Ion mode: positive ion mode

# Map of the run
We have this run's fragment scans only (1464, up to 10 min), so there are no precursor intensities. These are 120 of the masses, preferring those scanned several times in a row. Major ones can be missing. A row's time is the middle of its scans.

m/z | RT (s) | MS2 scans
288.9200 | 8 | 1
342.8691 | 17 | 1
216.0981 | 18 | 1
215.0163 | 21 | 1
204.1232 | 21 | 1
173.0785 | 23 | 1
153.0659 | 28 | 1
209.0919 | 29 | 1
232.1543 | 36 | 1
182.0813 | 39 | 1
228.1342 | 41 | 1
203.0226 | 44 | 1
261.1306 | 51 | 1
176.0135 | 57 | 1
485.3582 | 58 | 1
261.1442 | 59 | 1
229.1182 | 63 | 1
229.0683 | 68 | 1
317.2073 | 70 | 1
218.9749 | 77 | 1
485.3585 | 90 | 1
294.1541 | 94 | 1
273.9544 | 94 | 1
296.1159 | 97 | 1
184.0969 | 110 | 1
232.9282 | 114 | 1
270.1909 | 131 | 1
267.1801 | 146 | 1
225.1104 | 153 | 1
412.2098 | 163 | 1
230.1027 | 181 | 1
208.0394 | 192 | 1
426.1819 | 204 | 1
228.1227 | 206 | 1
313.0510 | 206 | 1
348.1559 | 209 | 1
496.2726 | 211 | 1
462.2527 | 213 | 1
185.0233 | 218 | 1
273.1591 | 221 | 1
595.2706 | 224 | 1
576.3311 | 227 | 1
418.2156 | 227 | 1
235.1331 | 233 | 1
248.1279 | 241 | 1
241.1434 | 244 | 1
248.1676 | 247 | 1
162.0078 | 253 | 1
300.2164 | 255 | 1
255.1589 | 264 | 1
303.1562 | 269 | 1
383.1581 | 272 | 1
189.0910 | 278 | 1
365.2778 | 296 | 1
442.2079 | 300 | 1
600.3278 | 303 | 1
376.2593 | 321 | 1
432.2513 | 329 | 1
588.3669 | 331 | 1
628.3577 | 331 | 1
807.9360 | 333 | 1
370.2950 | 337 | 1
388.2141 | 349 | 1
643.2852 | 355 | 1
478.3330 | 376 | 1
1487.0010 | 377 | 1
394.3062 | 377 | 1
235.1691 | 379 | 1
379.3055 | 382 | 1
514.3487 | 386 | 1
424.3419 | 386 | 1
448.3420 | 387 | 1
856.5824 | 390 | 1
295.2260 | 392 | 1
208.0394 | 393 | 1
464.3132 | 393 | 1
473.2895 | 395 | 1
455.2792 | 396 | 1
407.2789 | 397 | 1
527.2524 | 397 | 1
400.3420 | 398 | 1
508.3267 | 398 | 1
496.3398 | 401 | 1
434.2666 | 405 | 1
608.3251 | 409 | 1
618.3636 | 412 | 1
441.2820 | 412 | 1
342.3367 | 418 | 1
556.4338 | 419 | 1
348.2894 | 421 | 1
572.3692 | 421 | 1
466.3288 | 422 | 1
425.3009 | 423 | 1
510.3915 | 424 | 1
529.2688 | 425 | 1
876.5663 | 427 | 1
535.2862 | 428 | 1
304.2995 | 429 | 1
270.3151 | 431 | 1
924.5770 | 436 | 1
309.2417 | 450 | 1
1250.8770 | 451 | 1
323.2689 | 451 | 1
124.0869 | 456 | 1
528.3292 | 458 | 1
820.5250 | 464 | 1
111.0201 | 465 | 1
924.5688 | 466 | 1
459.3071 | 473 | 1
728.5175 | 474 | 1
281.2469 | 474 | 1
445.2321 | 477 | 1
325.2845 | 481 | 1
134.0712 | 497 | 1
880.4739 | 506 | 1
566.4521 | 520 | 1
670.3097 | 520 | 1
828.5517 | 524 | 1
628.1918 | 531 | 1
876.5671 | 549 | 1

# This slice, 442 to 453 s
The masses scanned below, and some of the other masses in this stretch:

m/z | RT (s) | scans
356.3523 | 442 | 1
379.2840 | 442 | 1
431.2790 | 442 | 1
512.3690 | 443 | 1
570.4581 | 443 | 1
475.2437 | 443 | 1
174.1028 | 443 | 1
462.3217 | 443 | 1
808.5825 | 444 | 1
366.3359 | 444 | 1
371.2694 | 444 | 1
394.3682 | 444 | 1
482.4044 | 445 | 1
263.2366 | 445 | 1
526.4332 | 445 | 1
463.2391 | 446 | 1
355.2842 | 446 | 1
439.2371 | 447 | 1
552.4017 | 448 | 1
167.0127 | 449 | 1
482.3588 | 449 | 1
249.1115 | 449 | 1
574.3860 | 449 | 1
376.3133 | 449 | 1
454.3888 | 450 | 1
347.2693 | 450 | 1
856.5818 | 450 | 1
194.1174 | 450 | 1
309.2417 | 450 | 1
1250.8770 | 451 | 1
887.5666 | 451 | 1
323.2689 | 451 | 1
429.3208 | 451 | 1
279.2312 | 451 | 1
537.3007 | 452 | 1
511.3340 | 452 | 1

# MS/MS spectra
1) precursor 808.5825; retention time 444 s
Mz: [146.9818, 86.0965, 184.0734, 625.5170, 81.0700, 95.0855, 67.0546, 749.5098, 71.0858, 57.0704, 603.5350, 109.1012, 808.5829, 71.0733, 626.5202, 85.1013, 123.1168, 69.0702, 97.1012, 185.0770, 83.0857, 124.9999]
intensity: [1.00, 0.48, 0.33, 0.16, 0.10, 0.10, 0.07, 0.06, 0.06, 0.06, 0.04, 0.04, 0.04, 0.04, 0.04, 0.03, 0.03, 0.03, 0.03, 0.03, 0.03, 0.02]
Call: Best ion formula, uncertain: C44H84NNaO8P+. Likely class: Glycerophospholipids.
Assigned peaks:
  57.0704 C4H9+
  67.0546 C5H7+
  71.0858 C5H11+
  81.0700 C6H9+
  86.0965 C5H12N+
  95.0855 C7H11+
  109.1012 C8H13+
  146.9818 C2H5NaO4P+
  749.5098 C41H75NaO8P+
  808.5829 C44H84NNaO8P+ (precursor)

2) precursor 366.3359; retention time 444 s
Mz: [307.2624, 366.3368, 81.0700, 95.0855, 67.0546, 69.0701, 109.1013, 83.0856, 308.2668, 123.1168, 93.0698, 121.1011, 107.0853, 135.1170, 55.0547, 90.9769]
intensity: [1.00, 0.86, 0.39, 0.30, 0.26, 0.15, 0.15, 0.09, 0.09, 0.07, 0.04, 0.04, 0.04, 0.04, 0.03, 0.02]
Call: A weak lead: FA 18:2 ester of choline, C23H44NO2, [M]+.
Assigned peaks:
  67.0546 C5H7+
  69.0701 C5H9+
  81.0700 C6H9+
  83.0856 C6H11+
  93.0698 C7H9+
  95.0855 C7H11+
  109.1013 C8H13+
  123.1168 C9H15+
  307.2624 C20H35O2+
  366.3368 C23H44NO2+ (precursor)

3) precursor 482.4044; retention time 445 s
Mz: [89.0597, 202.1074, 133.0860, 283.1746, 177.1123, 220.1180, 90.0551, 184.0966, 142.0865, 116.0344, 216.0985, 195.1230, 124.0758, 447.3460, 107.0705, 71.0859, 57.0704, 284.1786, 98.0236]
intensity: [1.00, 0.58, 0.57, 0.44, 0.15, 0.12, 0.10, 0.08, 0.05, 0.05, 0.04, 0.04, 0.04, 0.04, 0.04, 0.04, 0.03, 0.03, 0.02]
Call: Best ion formula, uncertain: C25H56NO7+.
Assigned peaks:
  184.0966 C9H14NO3+
  195.1230 C8H19O5+
  202.1074 C9H16NO4+
  220.1180 C9H18NO5+
  283.1746 C12H27O7+

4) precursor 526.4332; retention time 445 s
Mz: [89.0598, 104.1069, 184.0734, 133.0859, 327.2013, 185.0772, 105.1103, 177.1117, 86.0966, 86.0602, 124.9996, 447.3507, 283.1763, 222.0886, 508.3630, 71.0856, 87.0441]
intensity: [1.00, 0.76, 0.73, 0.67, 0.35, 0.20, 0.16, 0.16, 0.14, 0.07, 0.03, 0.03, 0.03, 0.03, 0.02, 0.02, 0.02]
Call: Low-mass fragments fit 133.0859 C6H13O3+, 104.1069 C5H14NO+, 89.0598 C4H9O2+, 86.0966 C5H12N+, 86.0602 C4H8NO+. Often a marker: 133.0859 (polyethylene glycol unit), 104.1069 (choline), 89.0598 (polyethylene glycol unit); isomers are possible. No formula scored well. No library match.

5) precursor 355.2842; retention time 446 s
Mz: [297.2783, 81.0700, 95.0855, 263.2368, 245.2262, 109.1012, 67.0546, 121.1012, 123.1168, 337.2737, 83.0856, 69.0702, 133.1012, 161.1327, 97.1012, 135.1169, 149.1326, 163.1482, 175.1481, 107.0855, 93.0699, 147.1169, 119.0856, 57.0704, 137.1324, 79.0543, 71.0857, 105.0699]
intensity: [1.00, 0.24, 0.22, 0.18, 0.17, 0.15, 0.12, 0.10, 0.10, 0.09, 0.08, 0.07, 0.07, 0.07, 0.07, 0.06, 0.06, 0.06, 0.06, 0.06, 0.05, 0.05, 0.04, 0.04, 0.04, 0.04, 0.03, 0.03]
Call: Likely formula C21H38O4 ([M+H]+, ion C21H39O4+).
Assigned peaks:
  57.0704 C4H9+
  67.0546 C5H7+
  69.0702 C5H9+
  81.0700 C6H9+
  83.0856 C6H11+
  93.0699 C7H9+
  95.0855 C7H11+
  97.1012 C7H13+
  107.0855 C8H11+
  109.1012 C8H13+
  119.0856 C9H11+
  121.1012 C9H13+
  123.1168 C9H15+
  133.1012 C10H13+
  135.1169 C10H15+
  137.1324 C10H17+
  147.1169 C11H15+
  149.1326 C11H17+
  161.1327 C12H17+
  163.1482 C12H19+
  175.1481 C13H19+
  245.2262 C18H29+
  263.2368 C18H31O+
  297.2783 C19H37O2+
  337.2737 C21H37O3+

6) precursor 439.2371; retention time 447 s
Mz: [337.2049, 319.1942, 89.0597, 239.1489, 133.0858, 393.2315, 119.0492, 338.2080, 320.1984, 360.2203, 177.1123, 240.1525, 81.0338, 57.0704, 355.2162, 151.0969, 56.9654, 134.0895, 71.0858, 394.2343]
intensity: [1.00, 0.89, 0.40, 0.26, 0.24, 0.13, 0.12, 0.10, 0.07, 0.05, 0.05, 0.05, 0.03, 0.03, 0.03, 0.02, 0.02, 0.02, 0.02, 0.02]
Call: Neutral losses: CH2O2 to 393.2315. Low-mass fragments fit 133.0858 C6H13O3+, 89.0597 C4H9O2+. Often a marker: 133.0858 (polyethylene glycol unit), 89.0597 (polyethylene glycol unit); isomers are possible. Ranked ion formulas (unconfirmed): C20H41O6P2+ 0.25. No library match.

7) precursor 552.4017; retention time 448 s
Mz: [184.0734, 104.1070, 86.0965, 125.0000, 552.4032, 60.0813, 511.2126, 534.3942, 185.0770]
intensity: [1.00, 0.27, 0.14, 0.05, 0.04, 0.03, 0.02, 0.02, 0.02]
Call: lysophosphatidylcholine; LPC 20:0; C28H58NO7P; [M+H]+.
Assigned peaks:
  86.0965 C5H12N+
  104.1070 C5H14NO+
  125.0000 C2H6O4P+
  184.0734 C5H15NO4P+
  552.4032 C28H59NO7P+ (precursor)

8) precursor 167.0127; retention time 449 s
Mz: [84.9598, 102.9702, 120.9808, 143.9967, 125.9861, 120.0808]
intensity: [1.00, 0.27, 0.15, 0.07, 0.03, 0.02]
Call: Likely inorganic or metal-containing ion.

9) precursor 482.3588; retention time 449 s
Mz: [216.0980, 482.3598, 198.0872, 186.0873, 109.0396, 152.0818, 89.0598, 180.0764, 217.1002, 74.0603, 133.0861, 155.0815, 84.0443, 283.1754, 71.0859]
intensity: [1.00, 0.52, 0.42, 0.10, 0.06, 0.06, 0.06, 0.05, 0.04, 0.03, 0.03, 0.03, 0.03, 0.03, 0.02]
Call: Best ion formula, uncertain: C24H53NO6P+. A better scan would help confirm this.

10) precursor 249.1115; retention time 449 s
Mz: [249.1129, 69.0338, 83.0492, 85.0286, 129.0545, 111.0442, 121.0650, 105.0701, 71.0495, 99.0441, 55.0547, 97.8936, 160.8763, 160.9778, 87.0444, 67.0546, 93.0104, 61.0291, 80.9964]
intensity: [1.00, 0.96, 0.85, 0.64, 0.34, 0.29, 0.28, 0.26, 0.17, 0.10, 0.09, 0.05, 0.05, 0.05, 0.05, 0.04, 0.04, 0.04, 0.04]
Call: Ranked ion formulas (unconfirmed): C14H17O4+ 0.84. The first would be C14H16O4 as [M+H]+. Assuming C14H17O4+: fragment formulas: 129.0545 C6H9O3+, 121.0650 C8H9O+, 111.0442 C6H7O2+, 105.0701 C8H9+, 99.0441 C5H7O2+, 87.0444 C4H7O2+, 85.0286 C4H5O2+, 83.0492 C5H7O+, 71.0495 C4H7O+, 69.0338 C4H5O+, 67.0546 C5H7+, 61.0291 C2H5O2+, 55.0547 C4H7+. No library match.

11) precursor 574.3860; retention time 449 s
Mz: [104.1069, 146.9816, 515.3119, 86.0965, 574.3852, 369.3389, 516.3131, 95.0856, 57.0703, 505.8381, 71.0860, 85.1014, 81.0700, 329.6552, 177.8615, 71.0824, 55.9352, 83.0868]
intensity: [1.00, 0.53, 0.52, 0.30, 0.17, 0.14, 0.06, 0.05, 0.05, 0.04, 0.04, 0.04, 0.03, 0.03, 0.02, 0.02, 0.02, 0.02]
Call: Likely formula C28H58NO7P ([M+Na]+, ion C28H58NNaO7P+). Likely class: Glycerophospholipids.
Assigned peaks:
  57.0703 C4H9+
  71.0860 C5H11+
  86.0965 C5H12N+
  95.0856 C7H11+
  104.1069 C5H14NO+
  146.9816 C2H5NaO4P+
  369.3389 C26H43N+•
  515.3119 C25H49NaO7P+
  574.3852 C28H58NNaO7P+ (precursor)

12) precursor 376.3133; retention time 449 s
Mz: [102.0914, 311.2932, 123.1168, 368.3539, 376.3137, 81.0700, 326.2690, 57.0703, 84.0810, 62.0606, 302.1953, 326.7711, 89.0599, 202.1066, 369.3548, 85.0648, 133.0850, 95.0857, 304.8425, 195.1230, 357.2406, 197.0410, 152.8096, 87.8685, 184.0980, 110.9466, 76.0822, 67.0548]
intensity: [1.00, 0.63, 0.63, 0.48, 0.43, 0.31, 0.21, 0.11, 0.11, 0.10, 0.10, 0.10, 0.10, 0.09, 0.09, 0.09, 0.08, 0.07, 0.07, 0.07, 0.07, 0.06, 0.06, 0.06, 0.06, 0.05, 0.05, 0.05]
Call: Low-mass fragments fit 123.1168 C9H15+, 102.0914 C5H12NO+, 95.0857 C7H11+, 89.0599 C4H9O2+, 85.0648 C5H9O+, 84.0810 C5H10N+, 81.0700 C6H9+, 62.0606 C2H8NO+, 57.0703 C4H9+. No formula scored well. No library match.

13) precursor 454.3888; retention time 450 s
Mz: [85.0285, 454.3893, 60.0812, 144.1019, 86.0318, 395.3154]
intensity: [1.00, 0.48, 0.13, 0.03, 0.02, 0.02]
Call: Lipid: CAR 20:1 (C27H51NO4, [M+H]+).
Assigned peaks:
  60.0812 C3H10N+
  85.0285 C4H5O2+
  454.3893 C27H52NO4+ (precursor)

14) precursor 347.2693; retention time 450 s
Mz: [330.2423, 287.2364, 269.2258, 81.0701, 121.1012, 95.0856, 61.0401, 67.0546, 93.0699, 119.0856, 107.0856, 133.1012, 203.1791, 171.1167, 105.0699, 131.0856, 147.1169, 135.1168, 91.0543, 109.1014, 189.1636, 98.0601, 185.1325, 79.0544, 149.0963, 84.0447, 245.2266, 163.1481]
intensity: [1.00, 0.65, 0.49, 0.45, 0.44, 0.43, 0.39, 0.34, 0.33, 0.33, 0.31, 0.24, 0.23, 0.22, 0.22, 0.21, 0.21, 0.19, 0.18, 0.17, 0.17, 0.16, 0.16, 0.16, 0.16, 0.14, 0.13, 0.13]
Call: Likely formula C21H34N2O2 ([M+H]+, ion C21H35N2O2+).
Possible structures for C21H34N2O2 [M+H]+ (probability):
  CCCCCC=CCC=CCC=CCC=CCCCC(=O)NC(N)=O (in silico) 0.19
  none of these 0.81
Assigned peaks:
  67.0546 C5H7+
  79.0544 C6H7+
  81.0701 C6H9+
  84.0447 C4H6NO+
  91.0543 C7H7+
  93.0699 C7H9+
  95.0856 C7H11+
  98.0601 C5H8NO+
  105.0699 C8H9+
  107.0856 C8H11+
  109.1014 C8H13+
  119.0856 C9H11+
  121.1012 C9H13+
  131.0856 C10H11+
  133.1012 C10H13+
  135.1168 C10H15+
  147.1169 C11H15+
  149.0963 C10H13O+
  163.1481 C12H19+
  171.1167 C13H15+
  185.1325 C14H17+
  189.1636 C14H21+
  203.1791 C15H23+
  245.2266 C18H29+
  269.2258 C20H29+
  287.2364 C20H31O+
  330.2423 C21H32NO2+

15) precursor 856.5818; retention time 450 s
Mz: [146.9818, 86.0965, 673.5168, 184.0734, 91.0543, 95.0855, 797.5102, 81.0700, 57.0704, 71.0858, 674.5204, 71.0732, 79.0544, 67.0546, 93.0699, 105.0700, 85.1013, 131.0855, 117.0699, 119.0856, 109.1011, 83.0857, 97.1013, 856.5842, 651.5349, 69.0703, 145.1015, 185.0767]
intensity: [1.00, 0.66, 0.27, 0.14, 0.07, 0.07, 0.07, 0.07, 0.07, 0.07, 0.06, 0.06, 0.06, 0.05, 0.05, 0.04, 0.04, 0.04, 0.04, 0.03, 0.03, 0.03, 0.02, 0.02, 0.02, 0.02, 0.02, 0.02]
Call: [M+Na]+ of PC 40:6, C48H84NO8P.
Assigned peaks:
  57.0704 C4H9+
  67.0546 C5H7+
  71.0858 C5H11+
  79.0544 C6H7+
  81.0700 C6H9+
  85.1013 C6H13+
  86.0965 C5H12N+
  91.0543 C7H7+
  93.0699 C7H9+
  95.0855 C7H11+
  105.0700 C8H9+
  146.9818 C2H5NaO4P+
  797.5102 C45H75NaO8P+
  856.5842 C48H84NNaO8P+ (precursor)

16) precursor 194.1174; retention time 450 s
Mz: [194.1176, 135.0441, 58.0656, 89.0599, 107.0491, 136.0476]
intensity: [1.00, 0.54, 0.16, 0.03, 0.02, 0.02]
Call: [M]+ of C11H16NO2; best candidate, uncertain: (4-carboxyphenyl)methyl-trimethylazanium, C[N+](C)(C)Cc1ccc(C(=O)O)cc1.
Possible structures for C11H16NO2 [M]+ (probability):
  (4-carboxyphenyl)methyl-trimethylazanium, C[N+](C)(C)Cc1ccc(C(=O)O)cc1 0.58
  (3-carboxyphenyl)methyl-trimethylazanium, C[N+](C)(C)Cc1cccc(C(=O)O)c1 0.06
  none of these 0.36
Assigned peaks:
  58.0656 C3H8N+
  107.0491 C7H7O+
  135.0441 C8H7O2+
  194.1176 C11H16NO2+ (precursor)

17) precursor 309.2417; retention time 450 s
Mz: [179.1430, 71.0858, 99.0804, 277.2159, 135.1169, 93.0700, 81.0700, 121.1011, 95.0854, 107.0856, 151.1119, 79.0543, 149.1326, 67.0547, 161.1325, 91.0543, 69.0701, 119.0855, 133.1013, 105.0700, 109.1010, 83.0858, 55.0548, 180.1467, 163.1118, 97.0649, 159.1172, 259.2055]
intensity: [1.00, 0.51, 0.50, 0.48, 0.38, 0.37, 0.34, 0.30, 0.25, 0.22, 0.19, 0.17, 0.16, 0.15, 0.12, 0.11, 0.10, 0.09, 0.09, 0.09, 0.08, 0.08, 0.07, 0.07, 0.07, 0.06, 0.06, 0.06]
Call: A weak lead: FA 18:3;O methyl ester, C19H32O3, [M+H]+.
Assigned peaks:
  55.0548 C4H7+
  67.0547 C5H7+
  69.0701 C5H9+
  71.0858 C5H11+
  79.0543 C6H7+
  81.0700 C6H9+
  83.0858 C6H11+
  91.0543 C7H7+
  93.0700 C7H9+
  95.0854 C7H11+
  97.0649 C6H9O+
  99.0804 C6H11O+
  105.0700 C8H9+
  107.0856 C8H11+
  109.1010 C8H13+
  119.0855 C9H11+
  121.1011 C9H13+
  133.1013 C10H13+
  135.1169 C10H15+
  149.1326 C11H17+
  151.1119 C10H15O+
  159.1172 C12H15+
  161.1325 C12H17+
  163.1118 C11H15O+
  179.1430 C12H19O+
  259.2055 C18H27O+
  277.2159 C18H29O2+

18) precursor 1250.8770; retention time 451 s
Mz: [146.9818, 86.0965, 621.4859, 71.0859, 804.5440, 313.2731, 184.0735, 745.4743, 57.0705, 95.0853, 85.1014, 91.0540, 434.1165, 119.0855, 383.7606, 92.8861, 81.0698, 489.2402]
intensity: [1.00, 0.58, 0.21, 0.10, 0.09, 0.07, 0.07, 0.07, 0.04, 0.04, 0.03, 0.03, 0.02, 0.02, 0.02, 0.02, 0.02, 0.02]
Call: Low-mass fragments fit 86.0965 C5H12N+, 71.0859 C5H11+. No formula scored well. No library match.

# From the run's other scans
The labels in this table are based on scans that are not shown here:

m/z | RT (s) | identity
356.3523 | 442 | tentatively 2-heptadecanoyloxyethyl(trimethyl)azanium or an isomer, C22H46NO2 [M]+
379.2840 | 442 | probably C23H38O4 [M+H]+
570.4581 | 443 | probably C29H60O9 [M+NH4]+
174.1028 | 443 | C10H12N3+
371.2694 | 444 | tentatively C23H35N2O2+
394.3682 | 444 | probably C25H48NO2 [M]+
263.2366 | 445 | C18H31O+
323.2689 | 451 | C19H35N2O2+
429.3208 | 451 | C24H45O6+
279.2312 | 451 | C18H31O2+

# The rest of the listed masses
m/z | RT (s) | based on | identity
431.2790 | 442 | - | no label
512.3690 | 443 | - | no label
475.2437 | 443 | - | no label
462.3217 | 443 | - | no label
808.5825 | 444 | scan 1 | tentatively C44H84NNaO8P+
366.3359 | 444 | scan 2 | tentatively FA 18:2 ester of choline, C23H44NO2 [M]+
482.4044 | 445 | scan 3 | tentatively C25H56NO7+
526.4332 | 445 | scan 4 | no label
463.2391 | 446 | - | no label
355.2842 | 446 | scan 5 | probably C21H38O4 [M+H]+
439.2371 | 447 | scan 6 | no label
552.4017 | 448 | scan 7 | LPC 20:0, C28H58NO7P [M+H]+
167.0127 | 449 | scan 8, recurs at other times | probably an inorganic or metal-containing ion (perhaps background, or a peak's tail)
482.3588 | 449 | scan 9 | tentatively C24H53NO6P+
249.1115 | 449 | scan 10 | no label
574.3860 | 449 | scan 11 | probably C28H58NO7P [M+Na]+
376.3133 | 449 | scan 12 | no label
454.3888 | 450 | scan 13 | CAR 20:1, C27H51NO4 [M+H]+
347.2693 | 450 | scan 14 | probably C21H34N2O2 [M+H]+
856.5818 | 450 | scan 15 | PC 40:6, C48H84NO8P [M+Na]+
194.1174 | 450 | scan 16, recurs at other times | tentatively (4-carboxyphenyl)methyl-trimethylazanium, C11H16NO2 [M]+, usually a lab contaminant (perhaps background, or a peak's tail)
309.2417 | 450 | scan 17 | tentatively FA 18:3;O methyl ester, C19H32O3 [M+H]+
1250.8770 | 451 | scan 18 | no label
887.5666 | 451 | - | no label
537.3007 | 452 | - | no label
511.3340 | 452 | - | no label